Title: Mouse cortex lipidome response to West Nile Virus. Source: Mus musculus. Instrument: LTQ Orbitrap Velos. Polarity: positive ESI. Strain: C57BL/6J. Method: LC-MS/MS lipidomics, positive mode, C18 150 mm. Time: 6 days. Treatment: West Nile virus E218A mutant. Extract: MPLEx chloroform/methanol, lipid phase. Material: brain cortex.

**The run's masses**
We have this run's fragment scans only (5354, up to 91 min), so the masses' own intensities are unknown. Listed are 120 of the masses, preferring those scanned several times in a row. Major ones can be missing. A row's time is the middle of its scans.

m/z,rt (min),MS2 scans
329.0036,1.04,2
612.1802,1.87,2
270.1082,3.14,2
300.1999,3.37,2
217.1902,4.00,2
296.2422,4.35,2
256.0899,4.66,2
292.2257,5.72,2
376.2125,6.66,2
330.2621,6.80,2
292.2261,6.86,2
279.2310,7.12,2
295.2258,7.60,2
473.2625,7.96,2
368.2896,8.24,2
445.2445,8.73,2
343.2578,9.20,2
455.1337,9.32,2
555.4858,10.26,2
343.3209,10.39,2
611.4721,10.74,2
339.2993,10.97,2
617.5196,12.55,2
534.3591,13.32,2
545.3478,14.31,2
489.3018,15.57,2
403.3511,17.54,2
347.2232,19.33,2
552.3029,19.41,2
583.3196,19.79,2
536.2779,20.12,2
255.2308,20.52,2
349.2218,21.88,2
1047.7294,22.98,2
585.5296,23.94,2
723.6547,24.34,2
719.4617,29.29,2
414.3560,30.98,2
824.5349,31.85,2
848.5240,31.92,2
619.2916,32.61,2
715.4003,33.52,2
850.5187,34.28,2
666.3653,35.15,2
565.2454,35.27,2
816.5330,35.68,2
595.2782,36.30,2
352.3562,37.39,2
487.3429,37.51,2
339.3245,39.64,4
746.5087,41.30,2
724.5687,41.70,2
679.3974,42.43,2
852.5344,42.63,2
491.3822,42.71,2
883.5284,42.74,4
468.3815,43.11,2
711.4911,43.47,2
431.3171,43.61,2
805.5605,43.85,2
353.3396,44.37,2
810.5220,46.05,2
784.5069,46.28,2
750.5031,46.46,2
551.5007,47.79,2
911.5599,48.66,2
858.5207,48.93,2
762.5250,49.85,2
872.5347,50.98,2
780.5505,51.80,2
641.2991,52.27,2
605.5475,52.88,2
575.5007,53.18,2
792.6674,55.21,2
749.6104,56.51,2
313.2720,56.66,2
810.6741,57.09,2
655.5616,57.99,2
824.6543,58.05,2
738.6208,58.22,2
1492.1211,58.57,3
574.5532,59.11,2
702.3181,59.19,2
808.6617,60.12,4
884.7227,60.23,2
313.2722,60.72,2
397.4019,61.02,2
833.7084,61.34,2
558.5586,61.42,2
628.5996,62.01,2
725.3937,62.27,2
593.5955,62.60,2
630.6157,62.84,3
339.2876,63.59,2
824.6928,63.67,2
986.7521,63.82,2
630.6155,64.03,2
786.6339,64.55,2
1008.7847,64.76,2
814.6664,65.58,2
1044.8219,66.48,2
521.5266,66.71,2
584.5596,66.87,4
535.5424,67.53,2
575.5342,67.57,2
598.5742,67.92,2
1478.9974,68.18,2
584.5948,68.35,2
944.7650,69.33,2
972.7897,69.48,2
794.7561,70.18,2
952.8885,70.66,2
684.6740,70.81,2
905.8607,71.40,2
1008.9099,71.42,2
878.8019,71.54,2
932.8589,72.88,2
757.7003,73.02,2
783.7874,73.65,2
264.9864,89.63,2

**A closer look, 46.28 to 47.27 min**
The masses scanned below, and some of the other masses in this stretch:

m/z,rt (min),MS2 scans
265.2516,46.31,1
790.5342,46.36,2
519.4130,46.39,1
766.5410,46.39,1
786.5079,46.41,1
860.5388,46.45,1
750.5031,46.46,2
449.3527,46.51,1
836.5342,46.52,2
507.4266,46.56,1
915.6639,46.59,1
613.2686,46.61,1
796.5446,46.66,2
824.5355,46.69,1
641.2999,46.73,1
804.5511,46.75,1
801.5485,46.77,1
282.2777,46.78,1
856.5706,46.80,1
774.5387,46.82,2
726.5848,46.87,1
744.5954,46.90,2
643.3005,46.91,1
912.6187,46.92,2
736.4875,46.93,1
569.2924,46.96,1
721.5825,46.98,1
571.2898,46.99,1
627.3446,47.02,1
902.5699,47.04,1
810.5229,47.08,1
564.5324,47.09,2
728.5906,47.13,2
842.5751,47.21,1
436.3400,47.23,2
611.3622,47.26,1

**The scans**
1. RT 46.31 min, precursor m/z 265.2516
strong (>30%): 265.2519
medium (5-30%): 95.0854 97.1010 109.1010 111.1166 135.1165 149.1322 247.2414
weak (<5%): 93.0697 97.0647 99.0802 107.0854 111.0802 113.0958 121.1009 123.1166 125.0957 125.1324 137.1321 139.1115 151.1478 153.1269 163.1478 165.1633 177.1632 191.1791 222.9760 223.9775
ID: Ion formula C18H33O+; adduct and structure open. Confidence 1.00. Likely class: Fatty Acyls.
Fragment ions: m/z 93.0697 C7H9+ loss of C11H24O; m/z 95.0854 C7H11+ loss of C11H22O; m/z 97.0647 C6H9O+ loss of C12H24; m/z 97.1010 C7H13+ loss of C11H20O; m/z 99.0802 C6H11O+ loss of C12H22; m/z 107.0854 C8H11+ loss of C10H22O; m/z 109.1010 C8H13+ loss of C10H20O; m/z 111.0802 C7H11O+ loss of C11H22; m/z 111.1166 C8H15+ loss of C10H18O; m/z 113.0958 C7H13O+ loss of C11H20; m/z 121.1009 C9H13+ loss of C9H20O; m/z 123.1166 C9H15+ loss of C9H18O; m/z 125.0957 C8H13O+ loss of C10H20; m/z 125.1324 C9H17+ loss of C9H16O; m/z 135.1165 C10H15+ loss of C8H18O; m/z 137.1321 C10H17+ loss of C8H16O; m/z 139.1115 C9H15O+ loss of C9H18; m/z 149.1322 C11H17+ loss of C7H16O; m/z 151.1478 C11H19+ loss of C7H14O; m/z 153.1269 C10H17O+ loss of C8H16; m/z 163.1478 C12H19+ loss of C6H14O; m/z 165.1633 C12H21+ loss of C6H12O; m/z 177.1632 C13H21+ loss of C5H12O; m/z 191.1791 C14H23+ loss of C4H10O; m/z 247.2414 C18H31+ loss of H2O; m/z 265.2519 precursor

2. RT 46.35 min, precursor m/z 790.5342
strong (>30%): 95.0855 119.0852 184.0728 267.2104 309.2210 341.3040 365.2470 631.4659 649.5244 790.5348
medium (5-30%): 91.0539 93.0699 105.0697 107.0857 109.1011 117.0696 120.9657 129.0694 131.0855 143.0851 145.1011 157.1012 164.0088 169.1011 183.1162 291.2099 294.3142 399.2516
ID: Tentative composition C45H77NO8P+. Confidence 0.86.
Fragment ions: m/z 91.0539 C7H7+; m/z 93.0699 C7H9+; m/z 95.0855 C7H11+; m/z 105.0697 C8H9+; m/z 107.0857 C8H11+; m/z 109.1011 C8H13+; m/z 117.0696 C9H9+; m/z 119.0852 C9H11+; m/z 129.0694 C10H9+; m/z 131.0855 C10H11+; m/z 143.0851 C11H11+; m/z 145.1011 C11H13+; m/z 157.1012 C12H13+; m/z 169.1011 C13H13+; m/z 183.1162 C14H15+; m/z 184.0728 C5H15NO4P+; m/z 267.2104 C20H27+; m/z 291.2099 C22H27+; m/z 294.3142 C20H40N+; m/z 309.2210 C22H29O+; m/z 341.3040 C21H41O3+; m/z 365.2470 C25H33O2+; m/z 399.2516 C25H35O4+; m/z 631.4659 C35H68O7P+ loss of C10H9NO; m/z 790.5348 precursor

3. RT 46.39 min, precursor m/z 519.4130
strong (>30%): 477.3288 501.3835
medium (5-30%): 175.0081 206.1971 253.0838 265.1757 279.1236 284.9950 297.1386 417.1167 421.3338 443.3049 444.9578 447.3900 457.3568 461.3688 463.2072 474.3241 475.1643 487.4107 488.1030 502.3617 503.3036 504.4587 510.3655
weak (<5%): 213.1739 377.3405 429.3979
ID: Tentative composition C31H55N2O4+. This scan alone may not settle the call.

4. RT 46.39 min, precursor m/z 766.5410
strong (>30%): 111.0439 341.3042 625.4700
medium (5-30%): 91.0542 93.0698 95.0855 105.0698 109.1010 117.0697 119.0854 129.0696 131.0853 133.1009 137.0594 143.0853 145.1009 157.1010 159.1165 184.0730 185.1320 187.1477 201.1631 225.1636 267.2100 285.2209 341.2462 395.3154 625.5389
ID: Low-mass fragments fit 159.1165 C12H15+, 157.1010 C12H13+, 145.1009 C11H13+, 143.0853 C11H11+, 133.1009 C10H13+, 131.0853 C10H11+, 129.0696 C10H9+, 119.0854 C9H11+, 117.0697 C9H9+, 111.0439 C6H7O2+, 109.1010 C8H13+, 105.0698 C8H9+, 95.0855 C7H11+, 93.0698 C7H9+, 91.0542 C7H7+.

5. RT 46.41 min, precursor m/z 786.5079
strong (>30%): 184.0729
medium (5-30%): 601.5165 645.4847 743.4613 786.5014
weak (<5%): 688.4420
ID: Ion formula C45H73NO8P+; adduct and structure open. Confidence 0.95. Likely class: Glycerophospholipids.
Fragment ions: m/z 184.0729 C5H15NO4P+; m/z 601.5165 C39H69O4+ loss of C6H4NO4P; m/z 743.4613 C43H68O8P+ loss of C2H5N; m/z 786.5014 precursor

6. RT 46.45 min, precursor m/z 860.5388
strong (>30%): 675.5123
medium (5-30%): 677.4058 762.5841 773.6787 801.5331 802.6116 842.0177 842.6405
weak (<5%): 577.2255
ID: C48H79NO10P+; most likely C48H78NO10P as [M+H]+. No structure assigned. This scan alone may not settle the call. Confidence 0.91.

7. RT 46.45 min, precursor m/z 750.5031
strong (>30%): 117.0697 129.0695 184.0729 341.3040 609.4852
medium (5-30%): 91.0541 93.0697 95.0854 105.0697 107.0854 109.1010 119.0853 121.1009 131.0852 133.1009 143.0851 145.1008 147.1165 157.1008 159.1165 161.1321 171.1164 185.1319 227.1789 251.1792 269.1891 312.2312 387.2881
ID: Ion formula C42H73NO8P+; adduct and structure open. Confidence 1.00. Likely class: Glycerophospholipids.
Fragment ions: m/z 91.0541 C7H7+; m/z 93.0697 C7H9+; m/z 95.0854 C7H11+; m/z 105.0697 C8H9+; m/z 107.0854 C8H11+; m/z 109.1010 C8H13+; m/z 117.0697 C9H9+; m/z 119.0853 C9H11+; m/z 121.1009 C9H13+; m/z 129.0695 C10H9+; m/z 131.0852 C10H11+; m/z 133.1009 C10H13+; m/z 143.0851 C11H11+; m/z 145.1008 C11H13+; m/z 147.1165 C11H15+; m/z 157.1008 C12H13+; m/z 159.1165 C12H15+; m/z 161.1321 C12H17+; m/z 171.1164 C13H15+; m/z 184.0729 C5H15NO4P+; m/z 185.1319 C14H17+; m/z 227.1789 C17H23+; m/z 251.1792 C19H23+; m/z 269.1891 C19H25O+; m/z 312.2312 C21H30NO+; m/z 341.3040 C21H41O3+; m/z 387.2881 C25H39O3+

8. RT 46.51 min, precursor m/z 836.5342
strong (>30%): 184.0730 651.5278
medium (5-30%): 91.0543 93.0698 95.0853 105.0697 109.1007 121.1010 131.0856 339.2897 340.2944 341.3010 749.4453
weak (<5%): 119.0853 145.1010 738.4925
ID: Low-mass fragments fit 131.0856 C10H11+, 121.1010 C9H13+, 109.1007 C8H13+, 105.0697 C8H9+, 95.0853 C7H11+, 93.0698 C7H9+, 91.0543 C7H7+.

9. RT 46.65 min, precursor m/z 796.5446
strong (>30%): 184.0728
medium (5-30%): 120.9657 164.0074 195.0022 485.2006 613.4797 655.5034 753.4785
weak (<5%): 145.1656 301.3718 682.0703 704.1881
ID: Lipid PC 36:5;O (C44H78NO9P, [M+H]+); chains and positions are not fixed. Confidence 0.90.
Fragment ions: m/z 184.0728 C5H15NO4P+; m/z 655.5034 C38H72O6P+ loss of C6H7NO3

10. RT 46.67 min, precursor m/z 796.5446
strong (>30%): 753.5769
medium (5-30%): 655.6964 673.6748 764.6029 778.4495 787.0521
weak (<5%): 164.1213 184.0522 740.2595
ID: Tentative composition C44H79NO9P+. This scan alone may not settle the call.

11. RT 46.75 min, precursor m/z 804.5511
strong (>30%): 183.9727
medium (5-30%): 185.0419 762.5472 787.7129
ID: Tentative composition C46H79NO8P+. This scan alone may not settle the call. Some main peaks are unassigned, so the spectrum may be mixed.

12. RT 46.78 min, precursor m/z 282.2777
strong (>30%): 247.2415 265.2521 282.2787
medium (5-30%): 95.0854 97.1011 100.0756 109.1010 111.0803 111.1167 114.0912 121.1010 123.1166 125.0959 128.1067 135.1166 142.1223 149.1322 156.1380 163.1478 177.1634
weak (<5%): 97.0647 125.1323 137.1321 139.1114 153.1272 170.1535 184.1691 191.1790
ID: A weak lead: FA 18:1 amide, C18H35NO, [M+H]+. Confidence 0.53.
Fragment ions: m/z 95.0854 C7H11+ loss of C11H25NO; m/z 97.0647 C6H9O+ loss of C12H27N; m/z 97.1011 C7H13+ loss of C11H23NO; m/z 100.0756 C5H10NO+ loss of C13H26; m/z 109.1010 C8H13+ loss of C10H23NO; m/z 111.0803 C7H11O+ loss of C11H25N; m/z 111.1167 C8H15+ loss of C10H21NO; m/z 114.0912 C6H12NO+ loss of C12H24; m/z 121.1010 C9H13+; m/z 123.1166 C9H15+ loss of C9H21NO; m/z 125.0959 C8H13O+ loss of C10H23N; m/z 125.1323 C9H17+ loss of C9H19NO; m/z 128.1067 C7H14NO+ loss of C11H22; m/z 135.1166 C10H15+; m/z 137.1321 C10H17+ loss of C8H19NO; m/z 139.1114 C9H15O+ loss of C9H21N; m/z 142.1223 C8H16NO+ loss of C10H20; m/z 149.1322 C11H17+; m/z 153.1272 C10H17O+ loss of C8H19N; m/z 156.1380 C9H18NO+ loss of C9H18; m/z 170.1535 C10H20NO+ loss of C8H16; m/z 184.1691 C11H22NO+ loss of C7H14; m/z 247.2415 C18H31+ loss of H2O + NH3; m/z 265.2521 C18H33O+ loss of NH3; m/z 282.2787 precursor

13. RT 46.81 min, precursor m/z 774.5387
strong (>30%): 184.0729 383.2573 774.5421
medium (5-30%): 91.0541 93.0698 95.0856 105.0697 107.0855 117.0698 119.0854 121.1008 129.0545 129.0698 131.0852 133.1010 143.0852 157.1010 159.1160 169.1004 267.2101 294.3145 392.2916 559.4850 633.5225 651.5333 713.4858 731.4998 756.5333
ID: Ion formula C45H77NO7P+; adduct and structure open. Confidence 0.99.
Fragment ions: m/z 91.0541 C7H7+; m/z 93.0698 C7H9+; m/z 95.0856 C7H11+; m/z 105.0697 C8H9+; m/z 107.0855 C8H11+; m/z 117.0698 C9H9+; m/z 119.0854 C9H11+; m/z 121.1008 C9H13+; m/z 129.0545 C6H9O3+; m/z 129.0698 C10H9+; m/z 131.0852 C10H11+; m/z 133.1010 C10H13+; m/z 143.0852 C11H11+; m/z 157.1010 C12H13+; m/z 159.1160 C12H15+; m/z 169.1004 C13H13+; m/z 184.0729 C5H15NO4P+; m/z 267.2101 C20H27+; m/z 294.3145 C20H40N+; m/z 383.2573 C25H35O3+; m/z 392.2916 C20H43NO4P+; m/z 633.5225 C43H69O3+ loss of C2H8NO4P; m/z 651.5333 C43H71O4+ loss of C2H6NO3P; m/z 731.4998 C43H72O7P+ loss of C2H5N; m/z 756.5333 C45H75NO6P+ loss of H2O; m/z 774.5421 precursor

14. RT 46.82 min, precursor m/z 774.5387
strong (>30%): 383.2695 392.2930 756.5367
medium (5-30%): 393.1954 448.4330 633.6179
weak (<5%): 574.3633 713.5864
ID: A weak lead: PE O-40:7;O, C45H78NO8P, [M+H-H2O]+. This scan alone may not settle the call. Confidence 0.68.
Fragment ions: m/z 383.2695 C22H40O3P+; m/z 574.3633 C33H53NO5P+

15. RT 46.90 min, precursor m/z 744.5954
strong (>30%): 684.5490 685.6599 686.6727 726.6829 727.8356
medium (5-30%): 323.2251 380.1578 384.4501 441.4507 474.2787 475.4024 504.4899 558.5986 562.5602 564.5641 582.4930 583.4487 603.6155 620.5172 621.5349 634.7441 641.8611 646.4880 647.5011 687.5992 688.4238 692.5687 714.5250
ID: Tentative composition C42H82NO9+. This scan alone may not settle the call. Some main peaks are unassigned, so the spectrum may be mixed.

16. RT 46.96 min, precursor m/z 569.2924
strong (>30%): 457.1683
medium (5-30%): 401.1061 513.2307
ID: Ranked ion formulas (unconfirmed): C29H45O11+ 0.77. If right, neutral C29H44O11, [M+H]+. If C29H45O11+: fragment formulas: 513.2307 C25H37O11+, 457.1683 C21H29O11+, 401.1061 C17H21O11+. Precursor loses C4H8 to 513.2307.

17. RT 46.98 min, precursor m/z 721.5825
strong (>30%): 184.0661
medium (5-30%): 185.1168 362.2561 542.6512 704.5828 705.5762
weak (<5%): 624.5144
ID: Tentative composition C39H82N2O7P+. This scan alone may not settle the call.

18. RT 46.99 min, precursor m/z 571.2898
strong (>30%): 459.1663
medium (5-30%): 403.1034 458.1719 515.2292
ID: [M+Na]+ of C27H50O7P2; best candidate, uncertain: Belfosdil, CCCCOP(=O)(CC(CCOc1ccccc1)CP(=O)(OCCCC)OCCCC)OCCCC. Confidence 0.57. Likely class: Organic phosphonic acids and derivatives.
Ranked candidates for C27H50O7P2 [M+Na]+: Belfosdil, CCCCOP(=O)(CC(CCOc1ccccc1)CP(=O)(OCCCC)OCCCC)OCCCC (0.57); something else (0.43)
Fragment ions: m/z 403.1034 C15H26NaO7P2+ loss of C12H24; m/z 459.1663 C19H34NaO7P2+ loss of C8H16; m/z 515.2292 C23H42NaO7P2+ loss of C4H8

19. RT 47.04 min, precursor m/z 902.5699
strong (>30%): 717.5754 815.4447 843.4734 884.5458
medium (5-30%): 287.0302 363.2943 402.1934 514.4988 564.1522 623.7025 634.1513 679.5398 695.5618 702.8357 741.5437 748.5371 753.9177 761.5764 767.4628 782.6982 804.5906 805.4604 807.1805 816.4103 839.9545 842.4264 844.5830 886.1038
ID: Tentative composition C47H85NO13P+. This scan alone may not settle the call.

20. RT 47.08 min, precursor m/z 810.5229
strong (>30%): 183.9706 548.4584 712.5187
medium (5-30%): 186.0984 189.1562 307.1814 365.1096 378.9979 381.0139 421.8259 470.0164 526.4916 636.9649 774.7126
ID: Tentative composition C44H77NO10P+. This scan alone may not settle the call.

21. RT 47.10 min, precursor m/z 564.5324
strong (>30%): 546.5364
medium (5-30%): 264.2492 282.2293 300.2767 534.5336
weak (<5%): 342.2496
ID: Tentative composition C36H70NO3+. Some main peaks are unassigned, so the spectrum may be mixed.

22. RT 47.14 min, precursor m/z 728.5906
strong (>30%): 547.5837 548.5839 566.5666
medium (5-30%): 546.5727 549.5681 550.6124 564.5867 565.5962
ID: Tentative composition C42H80NO8+. What was isolated is the M+2 isotope of that ion.

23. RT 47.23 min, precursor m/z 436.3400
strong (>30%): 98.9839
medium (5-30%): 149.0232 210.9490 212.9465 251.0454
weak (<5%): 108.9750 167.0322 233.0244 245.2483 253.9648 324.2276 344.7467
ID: Tentative composition C26H46NO4+. Some main peaks are unassigned, so the spectrum may be mixed.

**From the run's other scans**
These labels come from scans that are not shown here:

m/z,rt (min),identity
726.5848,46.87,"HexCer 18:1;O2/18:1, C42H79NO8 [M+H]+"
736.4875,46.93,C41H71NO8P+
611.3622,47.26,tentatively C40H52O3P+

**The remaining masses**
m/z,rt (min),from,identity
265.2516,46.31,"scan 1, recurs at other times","C18H33O+ (perhaps background, or a peak's tail)"
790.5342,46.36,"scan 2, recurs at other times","tentatively C45H77NO8P+ (perhaps background, or a peak's tail)"
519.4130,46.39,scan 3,tentatively C31H55N2O4+
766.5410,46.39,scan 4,no label
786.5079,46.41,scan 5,C45H73NO8P+
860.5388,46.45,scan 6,probably C48H78NO10P [M+H]+
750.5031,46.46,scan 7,C42H73NO8P+
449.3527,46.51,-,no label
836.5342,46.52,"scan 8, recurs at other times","no label (perhaps background, or a peak's tail)"
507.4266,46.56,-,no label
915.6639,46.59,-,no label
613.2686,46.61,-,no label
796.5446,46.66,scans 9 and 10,"PC 36:5;O, C44H78NO9P [M+H]+"
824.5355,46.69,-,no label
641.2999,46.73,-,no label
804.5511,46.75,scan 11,tentatively C46H79NO8P+ (the spectrum may be mixed)
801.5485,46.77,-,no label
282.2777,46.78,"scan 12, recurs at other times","tentatively FA 18:1 amide, C18H35NO [M+H]+, usually a lab contaminant (perhaps background, or a peak's tail)"
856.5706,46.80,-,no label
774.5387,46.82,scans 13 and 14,"tentatively PE O-40:7;O, C45H78NO8P [M+H-H2O]+"
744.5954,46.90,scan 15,tentatively C42H82NO9+ (the spectrum may be mixed)
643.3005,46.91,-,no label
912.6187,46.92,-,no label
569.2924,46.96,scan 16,no label
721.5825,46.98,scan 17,tentatively C39H82N2O7P+
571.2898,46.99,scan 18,"tentatively Belfosdil, C27H50O7P2 [M+Na]+"
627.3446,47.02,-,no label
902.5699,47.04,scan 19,tentatively C47H85NO13P+
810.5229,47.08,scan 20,tentatively C44H77NO10P+
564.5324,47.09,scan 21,tentatively C36H70NO3+ (the spectrum may be mixed)
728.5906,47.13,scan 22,perhaps an isotope peak of C42H80NO8+
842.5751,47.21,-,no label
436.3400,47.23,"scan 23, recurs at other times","tentatively C26H46NO4+ (the spectrum may be mixed) (perhaps background, or a peak's tail)"